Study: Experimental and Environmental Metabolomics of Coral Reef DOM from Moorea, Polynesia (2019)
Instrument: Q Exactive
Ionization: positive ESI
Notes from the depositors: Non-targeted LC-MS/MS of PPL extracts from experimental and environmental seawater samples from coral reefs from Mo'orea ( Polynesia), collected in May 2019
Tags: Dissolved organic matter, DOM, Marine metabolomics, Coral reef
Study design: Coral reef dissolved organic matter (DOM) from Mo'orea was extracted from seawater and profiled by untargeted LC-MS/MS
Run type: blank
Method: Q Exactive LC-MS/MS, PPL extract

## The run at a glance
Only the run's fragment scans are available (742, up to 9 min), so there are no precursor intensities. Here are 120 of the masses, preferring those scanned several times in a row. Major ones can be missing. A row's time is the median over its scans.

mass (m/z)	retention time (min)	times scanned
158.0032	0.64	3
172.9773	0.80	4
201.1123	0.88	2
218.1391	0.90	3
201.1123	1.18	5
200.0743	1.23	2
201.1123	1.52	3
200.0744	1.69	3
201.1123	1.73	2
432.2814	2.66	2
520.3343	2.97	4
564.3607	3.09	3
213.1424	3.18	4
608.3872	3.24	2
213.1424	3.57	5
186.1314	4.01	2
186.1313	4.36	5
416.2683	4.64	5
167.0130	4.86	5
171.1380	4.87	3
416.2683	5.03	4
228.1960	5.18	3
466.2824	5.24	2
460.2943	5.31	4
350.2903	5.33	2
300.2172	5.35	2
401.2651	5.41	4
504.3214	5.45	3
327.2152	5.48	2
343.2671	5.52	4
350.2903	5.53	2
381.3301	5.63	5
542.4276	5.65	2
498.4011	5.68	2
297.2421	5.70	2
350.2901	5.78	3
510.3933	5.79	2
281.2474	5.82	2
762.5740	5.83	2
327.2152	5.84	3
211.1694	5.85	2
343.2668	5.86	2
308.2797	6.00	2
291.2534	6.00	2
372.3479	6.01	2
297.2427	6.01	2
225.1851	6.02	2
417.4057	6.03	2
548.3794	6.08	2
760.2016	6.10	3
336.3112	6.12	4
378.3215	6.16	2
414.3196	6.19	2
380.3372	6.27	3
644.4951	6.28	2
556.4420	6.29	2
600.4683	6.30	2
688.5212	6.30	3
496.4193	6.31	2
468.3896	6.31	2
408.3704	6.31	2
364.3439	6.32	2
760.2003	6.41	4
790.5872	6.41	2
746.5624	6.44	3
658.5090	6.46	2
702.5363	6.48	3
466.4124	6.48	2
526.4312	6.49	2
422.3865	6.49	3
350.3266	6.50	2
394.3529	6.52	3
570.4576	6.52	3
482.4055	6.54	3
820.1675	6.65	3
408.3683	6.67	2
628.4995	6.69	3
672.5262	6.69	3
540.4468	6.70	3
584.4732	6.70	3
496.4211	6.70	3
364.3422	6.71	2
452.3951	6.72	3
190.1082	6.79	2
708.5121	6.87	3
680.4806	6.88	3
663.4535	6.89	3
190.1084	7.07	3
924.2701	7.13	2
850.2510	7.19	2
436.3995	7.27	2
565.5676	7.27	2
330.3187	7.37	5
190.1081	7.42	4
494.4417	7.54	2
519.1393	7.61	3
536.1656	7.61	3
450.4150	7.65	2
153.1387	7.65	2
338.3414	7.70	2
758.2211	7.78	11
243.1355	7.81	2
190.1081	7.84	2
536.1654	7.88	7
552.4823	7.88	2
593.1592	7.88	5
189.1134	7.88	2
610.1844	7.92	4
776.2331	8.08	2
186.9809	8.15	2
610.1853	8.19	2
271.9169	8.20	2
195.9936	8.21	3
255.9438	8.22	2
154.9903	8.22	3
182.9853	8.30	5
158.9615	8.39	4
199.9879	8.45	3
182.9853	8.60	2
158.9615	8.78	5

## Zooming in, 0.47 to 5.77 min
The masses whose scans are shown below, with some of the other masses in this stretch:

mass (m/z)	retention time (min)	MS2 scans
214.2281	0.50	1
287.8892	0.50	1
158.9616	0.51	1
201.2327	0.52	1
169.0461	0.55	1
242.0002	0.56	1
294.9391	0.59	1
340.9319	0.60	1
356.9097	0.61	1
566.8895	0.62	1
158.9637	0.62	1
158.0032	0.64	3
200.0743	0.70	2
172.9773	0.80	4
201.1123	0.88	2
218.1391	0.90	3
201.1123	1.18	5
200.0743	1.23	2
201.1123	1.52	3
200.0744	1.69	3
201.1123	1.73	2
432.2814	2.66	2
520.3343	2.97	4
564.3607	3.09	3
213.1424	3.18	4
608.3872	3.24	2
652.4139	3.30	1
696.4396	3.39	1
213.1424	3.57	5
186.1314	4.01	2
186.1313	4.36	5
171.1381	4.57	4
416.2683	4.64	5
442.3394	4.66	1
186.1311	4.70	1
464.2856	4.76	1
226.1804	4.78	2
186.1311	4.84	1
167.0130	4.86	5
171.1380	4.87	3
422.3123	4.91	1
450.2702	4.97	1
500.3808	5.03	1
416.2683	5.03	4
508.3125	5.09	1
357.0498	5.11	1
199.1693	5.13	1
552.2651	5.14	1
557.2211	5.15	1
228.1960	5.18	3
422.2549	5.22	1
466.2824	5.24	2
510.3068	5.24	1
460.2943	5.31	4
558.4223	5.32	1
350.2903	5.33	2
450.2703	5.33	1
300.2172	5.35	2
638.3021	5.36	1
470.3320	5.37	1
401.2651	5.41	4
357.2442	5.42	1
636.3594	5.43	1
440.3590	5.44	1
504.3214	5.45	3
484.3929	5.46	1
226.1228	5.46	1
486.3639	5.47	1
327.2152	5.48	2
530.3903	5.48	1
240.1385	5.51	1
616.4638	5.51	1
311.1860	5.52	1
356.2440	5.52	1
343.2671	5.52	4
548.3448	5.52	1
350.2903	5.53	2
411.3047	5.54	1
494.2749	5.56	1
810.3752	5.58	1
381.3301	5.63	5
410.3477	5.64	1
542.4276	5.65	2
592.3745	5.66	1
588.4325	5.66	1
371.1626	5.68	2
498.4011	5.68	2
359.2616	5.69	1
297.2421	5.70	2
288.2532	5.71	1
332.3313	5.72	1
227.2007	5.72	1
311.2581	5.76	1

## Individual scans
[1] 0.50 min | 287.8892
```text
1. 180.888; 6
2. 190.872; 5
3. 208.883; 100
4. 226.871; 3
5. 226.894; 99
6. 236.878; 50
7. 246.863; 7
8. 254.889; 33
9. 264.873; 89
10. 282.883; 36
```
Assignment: Reads as inorganic or metal-containing ion. Confidence 0.80.

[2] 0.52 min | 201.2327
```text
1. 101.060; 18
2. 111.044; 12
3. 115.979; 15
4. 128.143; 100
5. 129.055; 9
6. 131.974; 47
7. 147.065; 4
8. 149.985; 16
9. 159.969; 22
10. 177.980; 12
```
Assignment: Best ion formula, uncertain: C12H29N2+. This spectrum alone may not be enough to confirm it. Much of the strong signal is not assigned to this ion.

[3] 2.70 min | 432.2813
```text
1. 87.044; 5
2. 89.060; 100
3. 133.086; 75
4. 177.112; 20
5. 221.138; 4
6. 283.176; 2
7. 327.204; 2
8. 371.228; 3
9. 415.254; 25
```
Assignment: [M+NH4]+ of C18H38O10, probably Nonaethylene glycol, OCCOCCOCCOCCOCCOCCOCCOCCOCCO. Confidence 0.75. Likely class: Organooxygen compounds.
Peak formulas, by exact mass:
- 87.044 C4H7O2+
- 89.060 C4H9O2+ from *CCOCCO
- 177.112 C8H17O4+ from *CCOCCOCCOCCO
- 221.138 C10H21O5+ from *CCOCCOCCOCCOCCO
- 415.254 C18H39O10+ (NH3 lost)
Candidates for C18H38O10 [M+NH4]+, with the chance of each:
- 0.75 Nonaethylene glycol, OCCOCCOCCOCCOCCOCCOCCOCCOCCO
- 0.25 not listed

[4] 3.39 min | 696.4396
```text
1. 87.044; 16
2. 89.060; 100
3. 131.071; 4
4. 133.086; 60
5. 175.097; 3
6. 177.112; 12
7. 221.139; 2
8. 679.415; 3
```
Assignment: [M+NH4]+ of C30H62O16, probably HO-PEG15-OH, OCCOCCOCCOCCOCCOCCOCCOCCOCCOCCOCCOCCOCCOCCOCCO. Confidence 0.89. Likely class: Organooxygen compounds.
Peak formulas, by exact mass:
- 87.044 C4H7O2+
- 89.060 C4H9O2+ from *CCOCCO
- 131.071 C6H11O3+
- 177.112 C8H17O4+ from *CCOCCOCCOCCO
Candidates for C30H62O16 [M+NH4]+, with the chance of each:
- 0.89 HO-PEG15-OH, OCCOCCOCCOCCOCCOCCOCCOCCOCCOCCOCCOCCOCCOCCOCCO
- 0.11 not listed

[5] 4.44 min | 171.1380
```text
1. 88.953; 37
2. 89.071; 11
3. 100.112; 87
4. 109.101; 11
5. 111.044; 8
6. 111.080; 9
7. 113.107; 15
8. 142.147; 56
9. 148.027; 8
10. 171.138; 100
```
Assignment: C10H19O2+; most likely C10H18O2 as [M+H]+. No structure assigned. Much of the strong signal is not assigned to this ion.

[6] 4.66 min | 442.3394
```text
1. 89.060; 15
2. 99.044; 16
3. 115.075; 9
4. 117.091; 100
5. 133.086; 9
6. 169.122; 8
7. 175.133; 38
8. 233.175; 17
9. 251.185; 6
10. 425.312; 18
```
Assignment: [M+NH4]+ of C21H44O8, probably PPG (7), CC(O)COC(C)COC(C)COC(C)COC(C)COC(C)COC(C)CO. Confidence 0.73. Likely class: Organooxygen compounds.
Peak formulas, by exact mass:
- 89.060 C4H9O2+ from *COC(C)CO
- 99.044 C5H7O2+
- 115.075 C6H11O2+
- 117.091 C6H13O2+
- 169.122 C10H17O2+
- 175.133 C9H19O3+
- 233.175 C12H25O4+
- 251.185 C12H27O5+
- 425.312 C21H45O8+ (NH3 lost)
Candidates for C21H44O8 [M+NH4]+, with the chance of each:
- 0.73 PPG (7), CC(O)COC(C)COC(C)COC(C)COC(C)COC(C)COC(C)CO
- 0.04 CC(O)COCC(C)OCC(C)OCC(C)OCC(C)OCC(C)OCC(C)O
- 0.23 not listed

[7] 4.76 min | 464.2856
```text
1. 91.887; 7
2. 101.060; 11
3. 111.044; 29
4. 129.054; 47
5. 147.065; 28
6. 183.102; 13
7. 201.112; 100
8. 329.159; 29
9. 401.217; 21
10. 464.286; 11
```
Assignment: C22H42NO9+; most likely C22H38O9 as [M+NH4]+. No structure assigned. Confidence 0.83.
Peak formulas, by exact mass:
- 101.060 C5H9O2+
- 111.044 C6H7O2+
- 129.054 C6H9O3+
- 147.065 C6H11O4+
- 183.102 C10H15O3+
- 201.112 C10H17O4+
- 401.217 C20H33O8+
- 464.286 C22H42NO9+ (precursor)

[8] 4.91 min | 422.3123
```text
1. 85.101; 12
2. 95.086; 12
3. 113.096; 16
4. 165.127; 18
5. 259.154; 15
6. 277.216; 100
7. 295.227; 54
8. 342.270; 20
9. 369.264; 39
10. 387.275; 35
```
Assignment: A weak lead: MG 18:1;O3, C21H40O7, [M+NH4]+. Confidence 0.50.
Peak formulas, by exact mass:
- 85.101 C6H13+
- 95.086 C7H11+
- 113.096 C7H13O+
- 165.127 C11H17O+
- 277.216 C18H29O2+
- 295.227 C18H31O3+
- 369.264 C21H37O5+ (2 H2O + NH3 lost)
- 387.275 C21H39O6+ (H2O + NH3 lost)

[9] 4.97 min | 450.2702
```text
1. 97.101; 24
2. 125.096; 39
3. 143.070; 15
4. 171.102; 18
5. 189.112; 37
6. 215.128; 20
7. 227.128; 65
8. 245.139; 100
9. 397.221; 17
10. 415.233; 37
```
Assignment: Best ion formula, uncertain: C21H40NO9+.
Peak formulas, by exact mass:
- 97.101 C7H13+
- 125.096 C8H13O+
- 143.070 C7H11O3+
- 171.102 C9H15O3+
- 189.112 C9H17O4+
- 215.128 C11H19O4+
- 227.128 C12H19O4+
- 245.139 C12H21O5+
- 397.221 C21H33O7+ (2 H2O + NH3 lost)
- 415.233 C21H35O8+ (H2O + NH3 lost)

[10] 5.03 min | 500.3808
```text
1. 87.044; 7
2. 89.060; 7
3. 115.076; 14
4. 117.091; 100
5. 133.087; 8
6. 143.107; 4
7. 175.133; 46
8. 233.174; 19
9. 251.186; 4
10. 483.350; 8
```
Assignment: [M+NH4]+ of C24H50O9, probably PPG (8), CC(O)COC(C)COC(C)COC(C)COC(C)COC(C)COC(C)COC(C)CO. Confidence 0.75. Likely class: Organooxygen compounds.
Peak formulas, by exact mass:
- 87.044 C4H7O2+
- 89.060 C4H9O2+ from *COC(C)CO
- 115.076 C6H11O2+
- 117.091 C6H13O2+
- 143.107 C8H15O2+
- 175.133 C9H19O3+
- 233.174 C12H25O4+
- 483.350 C24H51O9+ (NH3 lost)
Candidates for C24H50O9 [M+NH4]+, with the chance of each:
- 0.75 PPG (8), CC(O)COC(C)COC(C)COC(C)COC(C)COC(C)COC(C)COC(C)CO
- 0.05 OCCCOCCCOCCCOCCCOCCCOCCCOCCCOCCCO
- 0.04 CC(O)COC(C)COC(C)COC(C)COCC(C)OCC(C)OCC(C)OCC(C)O
- 0.16 not listed

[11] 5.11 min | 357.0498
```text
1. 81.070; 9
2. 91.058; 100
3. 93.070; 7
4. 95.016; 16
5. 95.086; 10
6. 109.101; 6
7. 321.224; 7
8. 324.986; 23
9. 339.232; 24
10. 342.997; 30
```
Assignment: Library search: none. No confident formula. Fragments with one fitting formula: 109.101 C8H13+, 95.086 C7H11+, 93.070 C7H9+, 81.070 C6H9+.

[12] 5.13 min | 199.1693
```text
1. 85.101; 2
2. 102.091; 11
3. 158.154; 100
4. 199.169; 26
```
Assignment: C12H23O2+; most likely C12H22O2 as [M+H]+. No structure assigned. Much of the strong signal is not assigned to this ion.

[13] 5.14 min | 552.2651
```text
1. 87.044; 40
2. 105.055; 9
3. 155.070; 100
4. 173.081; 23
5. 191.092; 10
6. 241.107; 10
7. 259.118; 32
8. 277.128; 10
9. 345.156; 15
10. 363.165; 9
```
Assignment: [M+NH4]+ of C24H38O13, probably CC(O)CC(=O)OC(C)CC(=O)OC(C)CC(=O)OC(C)CC(=O)OC(C)CC(=O)OC(C)CC(=O)O. Confidence 0.76. Likely class: Carboxylic acids and derivatives.
Peak formulas, by exact mass:
- 87.044 C4H7O2+
- 105.055 C4H9O3+
- 155.070 C8H11O3+
- 173.081 C8H13O4+
- 191.092 C8H15O5+
- 241.107 C12H17O5+
- 259.118 C12H19O6+
- 277.128 C12H21O7+
- 345.156 C16H25O8+
- 363.165 C16H27O9+
Candidates for C24H38O13 [M+NH4]+, with the chance of each:
- 0.76 CC(O)CC(=O)OC(C)CC(=O)OC(C)CC(=O)OC(C)CC(=O)OC(C)CC(=O)OC(C)CC(=O)O
- 0.24 not listed

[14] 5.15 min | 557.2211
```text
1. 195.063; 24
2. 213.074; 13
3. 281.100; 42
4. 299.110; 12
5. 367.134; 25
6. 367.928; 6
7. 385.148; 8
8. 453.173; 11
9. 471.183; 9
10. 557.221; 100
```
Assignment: Elutes with scan 13, and the two masses fit one molecule, C24H38O13, as [M+NH4]+ there and [M+Na]+ here. [M+Na]+ of C24H38O13, probably CC(O)CC(=O)OC(C)CC(=O)OC(C)CC(=O)OC(C)CC(=O)OC(C)CC(=O)OC(C)CC(=O)O. Confidence 0.79. Likely class: Carboxylic acids and derivatives.
Peak formulas, by exact mass:
- 195.063 C8H12NaO4+
- 213.074 C8H14NaO5+
- 281.100 C12H18NaO6+
- 299.110 C12H20NaO7+
- 367.134 C16H24NaO8+
- 557.221 C24H38NaO13+ (precursor)
Candidates for C24H38O13 [M+Na]+, with the chance of each:
- 0.79 CC(O)CC(=O)OC(C)CC(=O)OC(C)CC(=O)OC(C)CC(=O)OC(C)CC(=O)OC(C)CC(=O)O
- 0.21 not listed

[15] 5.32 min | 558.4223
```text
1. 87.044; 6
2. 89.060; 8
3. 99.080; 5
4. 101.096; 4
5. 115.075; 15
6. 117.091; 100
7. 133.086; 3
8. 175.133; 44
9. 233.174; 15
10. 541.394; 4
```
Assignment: [M+NH4]+ of C27H56O10; best candidate, uncertain: PPG (9), CC(O)COC(C)COC(C)COC(C)COC(C)COC(C)COC(C)COC(C)COC(C)CO. Confidence 0.67. Likely class: Organooxygen compounds.
Peak formulas, by exact mass:
- 87.044 C4H7O2+
- 89.060 C4H9O2+
- 99.080 C6H11O+
- 115.075 C6H11O2+
- 117.091 C6H13O2+
- 175.133 C9H19O3+
- 233.174 C12H25O4+
- 541.394 C27H57O10+ (NH3 lost)
Candidates for C27H56O10 [M+NH4]+, with the chance of each:
- 0.67 PPG (9), CC(O)COC(C)COC(C)COC(C)COC(C)COC(C)COC(C)COC(C)COC(C)CO
- 0.33 not listed

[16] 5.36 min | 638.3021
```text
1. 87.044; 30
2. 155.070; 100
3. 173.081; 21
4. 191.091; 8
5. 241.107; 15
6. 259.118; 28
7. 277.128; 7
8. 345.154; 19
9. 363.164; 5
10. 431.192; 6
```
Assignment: [M+NH4]+ of C28H44O15, probably CC(O)CC(=O)OC(C)CC(=O)OC(C)CC(=O)OC(C)CC(=O)OC(C)CC(=O)OC(C)CC(=O)OC(C)CC(=O)O. Confidence 0.75. Likely class: Carboxylic acids and derivatives.
Peak formulas, by exact mass:
- 87.044 C4H7O2+
- 155.070 C8H11O3+
- 173.081 C8H13O4+
- 191.091 C8H15O5+
- 241.107 C12H17O5+
- 259.118 C12H19O6+
- 277.128 C12H21O7+
- 345.154 C16H25O8+
- 363.164 C16H27O9+
- 431.192 C20H31O10+
Candidates for C28H44O15 [M+NH4]+, with the chance of each:
- 0.75 CC(O)CC(=O)OC(C)CC(=O)OC(C)CC(=O)OC(C)CC(=O)OC(C)CC(=O)OC(C)CC(=O)OC(C)CC(=O)O
- 0.25 not listed

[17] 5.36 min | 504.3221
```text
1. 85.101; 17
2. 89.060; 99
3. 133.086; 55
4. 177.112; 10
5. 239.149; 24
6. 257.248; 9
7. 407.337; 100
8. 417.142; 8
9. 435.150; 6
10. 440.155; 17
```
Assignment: [M+NH4]+ of C22H46O9S; probably C12-alkyl-5-ethoxy-sulfate, CCCCCCCCCCCCOCCOCCOCCOCCOCCOS(=O)(=O)O or a near isomer. Confidence 0.73. Likely class: Organic sulfuric acids and derivatives.
Peak formulas, by exact mass:
- 85.101 C6H13+
- 89.060 C4H9O2+
- 177.112 C8H17O4+
- 239.149 C10H23O6+
- 257.248 C16H33O2+
- 407.337 C22H47O6+ (H3NO3S lost)

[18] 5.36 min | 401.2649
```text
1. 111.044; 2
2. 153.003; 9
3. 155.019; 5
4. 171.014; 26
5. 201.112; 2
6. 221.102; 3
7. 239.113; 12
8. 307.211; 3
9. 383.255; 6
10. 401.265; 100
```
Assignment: Best ion formula, uncertain: C20H42KO5+. This ion alone may not settle the call.

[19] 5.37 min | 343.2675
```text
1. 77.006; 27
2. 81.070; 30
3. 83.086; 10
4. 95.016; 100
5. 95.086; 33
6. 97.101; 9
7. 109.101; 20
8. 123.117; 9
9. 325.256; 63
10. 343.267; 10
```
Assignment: C20H39O2S+; most likely C20H38O2S as [M+H]+. No structure assigned. Confidence 0.75.
Peak formulas, by exact mass:
- 77.006 C2H5OS+
- 81.070 C6H9+
- 83.086 C6H11+
- 95.016 C2H7O2S+
- 95.086 C7H11+
- 97.101 C7H13+
- 109.101 C8H13+
- 123.117 C9H15+
- 325.256 C20H37OS+ (H2O lost)
- 343.267 C20H39O2S+ (precursor)
Candidates for C20H38O2S [M+H]+, with the chance of each:
- 0.18 CCCCCC=CCC=CCCCCCCCCS(=O)CCO (in silico)
- 0.82 not listed

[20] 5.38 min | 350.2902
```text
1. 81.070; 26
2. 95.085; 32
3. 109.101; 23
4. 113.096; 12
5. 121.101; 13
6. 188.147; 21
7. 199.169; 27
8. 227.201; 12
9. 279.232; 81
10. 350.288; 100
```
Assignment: C18H40NO5+; most likely C18H36O5 as [M+NH4]+. No structure assigned. Confidence 0.75. Likely class: Fatty Acyls.
Peak formulas, by exact mass:
- 81.070 C6H9+
- 95.085 C7H11+
- 109.101 C8H13+
- 113.096 C7H13O+
- 121.101 C9H13+
- 279.232 C18H31O2+
- 350.288 C18H40NO5+ (precursor)

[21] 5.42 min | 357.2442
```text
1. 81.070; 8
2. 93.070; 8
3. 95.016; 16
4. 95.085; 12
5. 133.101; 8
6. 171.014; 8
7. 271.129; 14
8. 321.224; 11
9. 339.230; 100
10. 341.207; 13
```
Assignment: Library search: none. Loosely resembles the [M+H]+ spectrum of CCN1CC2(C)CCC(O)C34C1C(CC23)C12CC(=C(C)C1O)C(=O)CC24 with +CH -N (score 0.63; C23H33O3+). Formula candidates: C23H33O3+ 0.80. Assuming C23H33O3+: assigned ions: 339.230 C23H31O2+, 321.224 C23H29O+, 95.085 C7H11+, 93.070 C7H9+, 81.070 C6H9+. Mass differences fit 2 H2O to 321.224.

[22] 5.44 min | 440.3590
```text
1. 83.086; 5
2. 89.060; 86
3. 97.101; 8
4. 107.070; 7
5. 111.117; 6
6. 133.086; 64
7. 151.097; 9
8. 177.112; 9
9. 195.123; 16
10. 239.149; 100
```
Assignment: C22H50NO7+; most likely C22H46O7 as [M+NH4]+. No structure assigned. Confidence 0.95.
Peak formulas, by exact mass:
- 83.086 C6H11+
- 89.060 C4H9O2+
- 97.101 C7H13+
- 107.070 C4H11O3+
- 111.117 C8H15+
- 151.097 C6H15O4+
- 177.112 C8H17O4+
- 195.123 C8H19O5+
- 239.149 C10H23O6+
Candidates for C22H46O7 [M+NH4]+, with the chance of each:
- 0.21 OCCCCCCCCCCCCOCCOCCOCCOCCOCCO
- 0.05 CCCCCCCCCCC(O)COCCOCCOCCOCCOCCO
- 0.74 not listed

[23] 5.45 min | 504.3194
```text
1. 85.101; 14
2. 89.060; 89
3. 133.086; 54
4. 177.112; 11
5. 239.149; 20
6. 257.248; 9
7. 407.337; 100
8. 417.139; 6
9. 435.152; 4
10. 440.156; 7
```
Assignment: [M+NH4]+ of C22H46O9S; probably C12-alkyl-5-ethoxy-sulfate, CCCCCCCCCCCCOCCOCCOCCOCCOCCOS(=O)(=O)O or a near isomer. Confidence 0.74. Likely class: Organic sulfuric acids and derivatives.
Peak formulas, by exact mass:
- 85.101 C6H13+
- 89.060 C4H9O2+
- 177.112 C8H17O4+
- 239.149 C10H23O6+
- 257.248 C16H33O2+
- 407.337 C22H47O6+ (H3NO3S lost)

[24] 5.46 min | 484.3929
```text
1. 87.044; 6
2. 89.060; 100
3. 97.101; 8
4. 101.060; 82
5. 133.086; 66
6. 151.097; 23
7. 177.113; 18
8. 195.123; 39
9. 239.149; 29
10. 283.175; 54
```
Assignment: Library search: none. No confident formula. Fragments with one fitting formula: 97.101 C7H13+, 89.060 C4H9O2+, 87.044 C4H7O2+. Often a marker: 89.060 (polyethylene glycol unit); isomers are possible.

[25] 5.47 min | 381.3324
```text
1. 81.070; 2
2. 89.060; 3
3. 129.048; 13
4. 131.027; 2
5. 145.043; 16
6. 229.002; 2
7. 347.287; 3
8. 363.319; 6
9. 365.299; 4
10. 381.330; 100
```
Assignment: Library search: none. No confident formula. Fragments with one fitting formula: 89.060 C4H9O2+, 81.070 C6H9+. Often a marker: 89.060 (polyethylene glycol unit); isomers are possible.

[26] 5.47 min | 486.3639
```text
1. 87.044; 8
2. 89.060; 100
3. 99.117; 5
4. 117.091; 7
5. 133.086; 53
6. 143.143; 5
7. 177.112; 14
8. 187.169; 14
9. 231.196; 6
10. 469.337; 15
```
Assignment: [M+NH4]+ of C23H48O9; best candidate, uncertain: CCCCCCCOCCOCCOCCOCCOCCOCCOCCOCCO. Confidence 0.52. Likely class: Organooxygen compounds.
Peak formulas, by exact mass:
- 87.044 C4H7O2+
- 89.060 C4H9O2+
- 99.117 C7H15+
- 117.091 C6H13O2+
- 143.143 C9H19O+
- 177.112 C8H17O4+
- 187.169 C11H23O2+
- 231.196 C13H27O3+
- 469.337 C23H49O9+ (NH3 lost)
Candidates for C23H48O9 [M+NH4]+, with the chance of each:
- 0.52 CCCCCCCOCCOCCOCCOCCOCCOCCOCCOCCO
- 0.03 CCC(C)CCCOCCOCCOCCOCCOCCOCCOCCOCCO
- 0.45 not listed

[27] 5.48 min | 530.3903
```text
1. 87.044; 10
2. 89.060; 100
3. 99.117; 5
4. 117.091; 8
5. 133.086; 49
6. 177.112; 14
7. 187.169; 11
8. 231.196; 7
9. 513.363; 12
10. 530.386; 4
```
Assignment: [M+NH4]+ of C25H52O10; best candidate, uncertain: CCCCCCCOCCOCCOCCOCCOCCOCCOCCOCCOCCO. Confidence 0.62. Likely class: Organooxygen compounds.
Peak formulas, by exact mass:
- 87.044 C4H7O2+
- 89.060 C4H9O2+
- 99.117 C7H15+
- 117.091 C6H13O2+
- 177.112 C8H17O4+
- 187.169 C11H23O2+
- 231.196 C13H27O3+
- 513.363 C25H53O10+ (NH3 lost)
- 530.386 C25H56NO10+ (precursor)
Candidates for C25H52O10 [M+NH4]+, with the chance of each:
- 0.62 CCCCCCCOCCOCCOCCOCCOCCOCCOCCOCCOCCO
- 0.38 not listed

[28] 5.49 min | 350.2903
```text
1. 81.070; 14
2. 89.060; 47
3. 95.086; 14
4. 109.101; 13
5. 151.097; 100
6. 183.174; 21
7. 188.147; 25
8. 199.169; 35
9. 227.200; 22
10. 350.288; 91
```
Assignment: C18H40NO5+; most likely C18H36O5 as [M+NH4]+. No structure assigned. Confidence 0.78.
Peak formulas, by exact mass:
- 81.070 C6H9+
- 95.086 C7H11+
- 109.101 C8H13+
- 151.097 C6H15O4+
- 183.174 C12H23O+
- 350.288 C18H40NO5+ (precursor)
Candidates for C18H36O5 [M+NH4]+, with the chance of each:
- 0.18 2-[2-(2-hydroxyethoxy)ethoxy]ethyl dodecanoate, CCCCCCCCCCCC(=O)OCCOCCOCCO
- 0.03 2-[2-(2-ethoxyethoxy)ethoxy]ethyl decanoate, CCCCCCCCCC(=O)OCCOCCOCCOCC
- 0.79 not listed

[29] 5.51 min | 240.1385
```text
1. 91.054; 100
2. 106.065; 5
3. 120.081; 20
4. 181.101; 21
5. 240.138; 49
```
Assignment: [M+H]+ of C16H17NO; best candidate, uncertain: N,N-dibenzylacetamide, CC(=O)N(Cc1ccccc1)Cc1ccccc1. Confidence 0.59. Likely class: Benzene and substituted derivatives.
Peak formulas, by exact mass:
- 91.054 C7H7+
- 106.065 C7H8N+
- 120.081 C8H10N+
- 181.101 C14H13+ (C2H5NO lost)
- 240.138 C16H18NO+ (precursor)
Candidates for C16H17NO [M+H]+, with the chance of each:
- 0.59 N,N-dibenzylacetamide, CC(=O)N(Cc1ccccc1)Cc1ccccc1
- 0.41 not listed

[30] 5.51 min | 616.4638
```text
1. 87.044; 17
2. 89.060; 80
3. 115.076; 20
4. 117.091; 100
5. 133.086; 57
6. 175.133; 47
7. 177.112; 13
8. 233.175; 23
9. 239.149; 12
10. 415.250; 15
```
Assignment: [M+NH4]+ of C30H62O11; probably PPG (10), CC(O)COC(C)COC(C)COC(C)COC(C)COC(C)COC(C)COC(C)COC(C)COC(C)CO or a near isomer. Confidence 0.88. Likely class: Organooxygen compounds.
Peak formulas, by exact mass:
- 87.044 C4H7O2+
- 89.060 C4H9O2+
- 115.076 C6H11O2+
- 117.091 C6H13O2+
- 175.133 C9H19O3+
- 177.112 C8H17O4+
- 233.175 C12H25O4+
- 239.149 C10H23O6+
Candidates for C30H62O11 [M+NH4]+, with the chance of each:
- 0.46 PPG (10), CC(O)COC(C)COC(C)COC(C)COC(C)COC(C)COC(C)COC(C)COC(C)COC(C)CO
- 0.05 CC(O)COC(C)COC(C)COC(C)COC(C)COCC(C)OCC(C)OCC(C)OCC(C)OCC(C)O
- 0.49 not listed

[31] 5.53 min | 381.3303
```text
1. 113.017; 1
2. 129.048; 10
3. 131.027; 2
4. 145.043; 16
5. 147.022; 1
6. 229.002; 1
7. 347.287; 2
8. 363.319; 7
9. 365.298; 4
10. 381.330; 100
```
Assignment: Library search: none. No confident formula. Mass differences fit H2O to 363.319.

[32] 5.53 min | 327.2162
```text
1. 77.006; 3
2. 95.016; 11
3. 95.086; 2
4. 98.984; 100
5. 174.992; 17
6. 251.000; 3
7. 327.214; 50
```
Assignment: Best ion formula, uncertain: C18H31O5+. This spectrum alone may not be enough to confirm it. Much of the strong signal is not assigned to this ion.

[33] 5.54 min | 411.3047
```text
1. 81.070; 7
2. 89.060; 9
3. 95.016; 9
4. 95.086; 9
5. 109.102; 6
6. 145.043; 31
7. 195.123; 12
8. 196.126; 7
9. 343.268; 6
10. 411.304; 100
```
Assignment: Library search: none. No confident formula. Fragments with one fitting formula: 109.102 C8H13+, 95.086 C7H11+, 89.060 C4H9O2+, 81.070 C6H9+. Often a marker: 89.060 (polyethylene glycol unit); isomers are possible.

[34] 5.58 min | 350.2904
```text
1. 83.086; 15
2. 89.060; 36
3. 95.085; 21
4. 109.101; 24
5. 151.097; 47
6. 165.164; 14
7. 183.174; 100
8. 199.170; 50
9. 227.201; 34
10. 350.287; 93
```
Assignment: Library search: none. Formula candidates: C18H40NO5+ 0.76. Assuming C18H40NO5+: fragments: 183.174 C12H23O+, 165.164 C12H21+, 151.097 C6H15O4+, 109.101 C8H13+, 95.085 C7H11+, 83.086 C6H11+.

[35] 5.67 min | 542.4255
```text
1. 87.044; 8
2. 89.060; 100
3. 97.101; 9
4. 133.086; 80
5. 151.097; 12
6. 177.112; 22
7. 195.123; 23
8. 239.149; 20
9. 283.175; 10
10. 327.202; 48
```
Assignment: C27H60NO9+; most likely C27H56O9 as [M+NH4]+. No structure assigned. Confidence 0.83.
Peak formulas, by exact mass:
- 87.044 C4H7O2+
- 89.060 C4H9O2+
- 97.101 C7H13+
- 151.097 C6H15O4+
- 177.112 C8H17O4+
- 195.123 C8H19O5+
- 239.149 C10H23O6+
- 283.175 C12H27O7+
- 327.202 C14H31O8+
Candidates for C27H56O9 [M+NH4]+, with the chance of each:
- 0.13 CCCCCCCCCCCOCCOCCOCCOCCOCCOCCOCCOCCO
- 0.87 not listed

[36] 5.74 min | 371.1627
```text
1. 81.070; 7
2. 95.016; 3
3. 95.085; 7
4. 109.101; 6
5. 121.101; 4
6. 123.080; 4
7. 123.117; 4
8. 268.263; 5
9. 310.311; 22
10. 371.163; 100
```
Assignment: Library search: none. No confident formula. Fragments with one fitting formula: 123.117 C9H15+, 121.101 C9H13+, 109.101 C8H13+, 95.085 C7H11+, 81.070 C6H9+.

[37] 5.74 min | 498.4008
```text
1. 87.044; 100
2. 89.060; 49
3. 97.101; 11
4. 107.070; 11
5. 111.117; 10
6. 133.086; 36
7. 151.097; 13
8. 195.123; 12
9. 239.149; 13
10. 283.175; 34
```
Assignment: Best ion formula, uncertain: C25H56NO8+. Confidence 0.67.
Peak formulas, by exact mass:
- 87.044 C4H7O2+
- 89.060 C4H9O2+
- 97.101 C7H13+
- 107.070 C4H11O3+
- 111.117 C8H15+
- 151.097 C6H15O4+
- 195.123 C8H19O5+
- 239.149 C10H23O6+
- 283.175 C12H27O7+
Candidates for C25H52O8 [M+NH4]+, with the chance of each:
- 0.09 OCCCCCCCCCCCCCOCCOCCOCCOCCOCCOCCO (in silico)
- 0.03 CCCCCCCCCCCC(O)COCCOCCOCCOCCOCCOCCO (in silico)
- 0.88 not listed

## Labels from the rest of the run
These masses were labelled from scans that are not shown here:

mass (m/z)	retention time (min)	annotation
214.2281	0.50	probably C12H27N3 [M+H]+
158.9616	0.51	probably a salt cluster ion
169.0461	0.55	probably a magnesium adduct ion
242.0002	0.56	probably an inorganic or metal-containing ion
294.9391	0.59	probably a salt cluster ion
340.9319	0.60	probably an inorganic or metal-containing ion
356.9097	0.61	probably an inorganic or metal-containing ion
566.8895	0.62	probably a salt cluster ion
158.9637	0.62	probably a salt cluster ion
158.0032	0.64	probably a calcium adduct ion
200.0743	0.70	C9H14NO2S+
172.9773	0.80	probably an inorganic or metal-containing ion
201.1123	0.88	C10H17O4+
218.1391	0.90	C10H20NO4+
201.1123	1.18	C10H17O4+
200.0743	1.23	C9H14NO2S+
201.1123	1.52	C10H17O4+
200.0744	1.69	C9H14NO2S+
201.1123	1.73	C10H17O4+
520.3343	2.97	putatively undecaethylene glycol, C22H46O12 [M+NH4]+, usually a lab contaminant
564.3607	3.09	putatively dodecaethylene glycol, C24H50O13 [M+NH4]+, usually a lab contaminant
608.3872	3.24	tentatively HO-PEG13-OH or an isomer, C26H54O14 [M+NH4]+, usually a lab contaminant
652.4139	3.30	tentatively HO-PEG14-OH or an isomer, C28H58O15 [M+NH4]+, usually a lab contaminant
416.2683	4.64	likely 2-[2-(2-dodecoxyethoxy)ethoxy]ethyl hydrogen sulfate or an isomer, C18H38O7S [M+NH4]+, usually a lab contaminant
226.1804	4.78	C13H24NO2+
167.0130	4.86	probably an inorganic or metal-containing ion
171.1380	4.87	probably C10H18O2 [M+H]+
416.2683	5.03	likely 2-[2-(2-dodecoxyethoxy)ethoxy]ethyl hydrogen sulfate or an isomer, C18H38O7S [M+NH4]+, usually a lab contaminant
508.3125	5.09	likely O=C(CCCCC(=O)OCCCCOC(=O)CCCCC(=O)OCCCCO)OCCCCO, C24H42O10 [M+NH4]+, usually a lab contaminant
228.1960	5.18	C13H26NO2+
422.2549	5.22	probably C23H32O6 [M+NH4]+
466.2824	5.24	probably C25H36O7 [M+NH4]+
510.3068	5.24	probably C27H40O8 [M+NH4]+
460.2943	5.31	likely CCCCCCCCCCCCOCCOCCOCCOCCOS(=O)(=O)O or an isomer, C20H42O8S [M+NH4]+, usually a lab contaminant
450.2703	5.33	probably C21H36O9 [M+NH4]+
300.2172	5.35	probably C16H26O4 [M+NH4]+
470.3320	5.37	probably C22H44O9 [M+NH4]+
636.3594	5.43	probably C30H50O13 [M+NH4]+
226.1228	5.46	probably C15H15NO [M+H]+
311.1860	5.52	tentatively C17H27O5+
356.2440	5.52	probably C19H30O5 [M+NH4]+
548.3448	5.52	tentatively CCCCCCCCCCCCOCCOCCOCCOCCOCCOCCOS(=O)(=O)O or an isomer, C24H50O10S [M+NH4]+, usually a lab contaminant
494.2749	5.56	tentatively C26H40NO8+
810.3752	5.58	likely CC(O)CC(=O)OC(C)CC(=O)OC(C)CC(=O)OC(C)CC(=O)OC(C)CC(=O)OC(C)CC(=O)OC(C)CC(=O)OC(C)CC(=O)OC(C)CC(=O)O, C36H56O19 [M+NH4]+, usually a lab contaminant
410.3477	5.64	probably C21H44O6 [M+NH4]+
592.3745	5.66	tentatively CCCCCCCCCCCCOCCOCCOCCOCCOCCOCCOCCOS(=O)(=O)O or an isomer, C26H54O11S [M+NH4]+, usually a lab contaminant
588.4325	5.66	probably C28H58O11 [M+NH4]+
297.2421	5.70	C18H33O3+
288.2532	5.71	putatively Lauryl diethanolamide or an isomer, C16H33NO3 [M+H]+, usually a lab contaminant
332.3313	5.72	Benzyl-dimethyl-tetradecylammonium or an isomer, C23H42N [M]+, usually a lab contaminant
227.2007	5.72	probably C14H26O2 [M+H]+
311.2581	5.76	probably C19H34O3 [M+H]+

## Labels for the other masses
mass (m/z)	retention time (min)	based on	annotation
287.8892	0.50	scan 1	probably an inorganic or metal-containing ion
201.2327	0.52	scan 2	tentatively C12H29N2+ (the spectrum may be mixed)
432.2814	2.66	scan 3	likely Nonaethylene glycol, C18H38O10 [M+NH4]+, usually a lab contaminant
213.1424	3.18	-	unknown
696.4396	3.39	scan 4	likely HO-PEG15-OH, C30H62O16 [M+NH4]+, usually a lab contaminant
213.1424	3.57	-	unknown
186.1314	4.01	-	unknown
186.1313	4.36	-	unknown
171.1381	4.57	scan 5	probably C10H18O2 [M+H]+ (the spectrum may be mixed)
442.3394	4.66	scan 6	likely PPG (7), C21H44O8 [M+NH4]+, usually a lab contaminant
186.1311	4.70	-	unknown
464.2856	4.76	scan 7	probably C22H38O9 [M+NH4]+
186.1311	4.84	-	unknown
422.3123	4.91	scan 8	tentatively MG 18:1;O3, C21H40O7 [M+NH4]+
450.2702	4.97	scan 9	tentatively C21H40NO9+
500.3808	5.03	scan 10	likely PPG (8), C24H50O9 [M+NH4]+, usually a lab contaminant
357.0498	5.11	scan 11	unknown
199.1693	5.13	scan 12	probably C12H22O2 [M+H]+ (the spectrum may be mixed)
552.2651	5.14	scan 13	likely CC(O)CC(=O)OC(C)CC(=O)OC(C)CC(=O)OC(C)CC(=O)OC(C)CC(=O)OC(C)CC(=O)O, C24H38O13 [M+NH4]+, usually a lab contaminant
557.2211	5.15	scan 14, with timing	probably [M+Na]+ of the molecule that gives 552.2651 (C24H38O13), usually a lab contaminant
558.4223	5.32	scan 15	tentatively PPG (9), C27H56O10 [M+NH4]+, usually a lab contaminant
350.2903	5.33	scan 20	probably C18H36O5 [M+NH4]+
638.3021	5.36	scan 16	likely CC(O)CC(=O)OC(C)CC(=O)OC(C)CC(=O)OC(C)CC(=O)OC(C)CC(=O)OC(C)CC(=O)OC(C)CC(=O)O, C28H44O15 [M+NH4]+, usually a lab contaminant
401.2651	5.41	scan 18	tentatively C20H42KO5+
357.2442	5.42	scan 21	unknown
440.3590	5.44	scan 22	probably C22H46O7 [M+NH4]+
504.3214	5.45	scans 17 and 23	likely C12-alkyl-5-ethoxy-sulfate or an isomer, C22H46O9S [M+NH4]+, usually a lab contaminant
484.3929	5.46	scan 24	unknown
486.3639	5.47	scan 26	tentatively CCCCCCCOCCOCCOCCOCCOCCOCCOCCOCCO, C23H48O9 [M+NH4]+, usually a lab contaminant
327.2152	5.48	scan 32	tentatively C18H31O5+ (the spectrum may be mixed)
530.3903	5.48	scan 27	tentatively CCCCCCCOCCOCCOCCOCCOCCOCCOCCOCCOCCO, C25H52O10 [M+NH4]+, usually a lab contaminant
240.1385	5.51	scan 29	tentatively N,N-dibenzylacetamide, C16H17NO [M+H]+
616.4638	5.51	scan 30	likely PPG (10) or an isomer, C30H62O11 [M+NH4]+, usually a lab contaminant
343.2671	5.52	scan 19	probably C20H38O2S [M+H]+
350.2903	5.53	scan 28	probably C18H36O5 [M+NH4]+
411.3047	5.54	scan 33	unknown
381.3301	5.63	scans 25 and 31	unknown
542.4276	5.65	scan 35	probably C27H56O9 [M+NH4]+
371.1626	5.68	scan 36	unknown
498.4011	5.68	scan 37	tentatively C25H56NO8+
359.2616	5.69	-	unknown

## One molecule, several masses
- At 5.14 min, 2 masses probably come from one molecule, likely CC(O)CC(=O)OC(C)CC(=O)OC(C)CC(=O)OC(C)CC(=O)OC(C)CC(=O)OC(C)CC(=O)O (C24H38O13), usually a lab contaminant: 552.2651 [M+NH4]+ and 557.2211 [M+Na]+.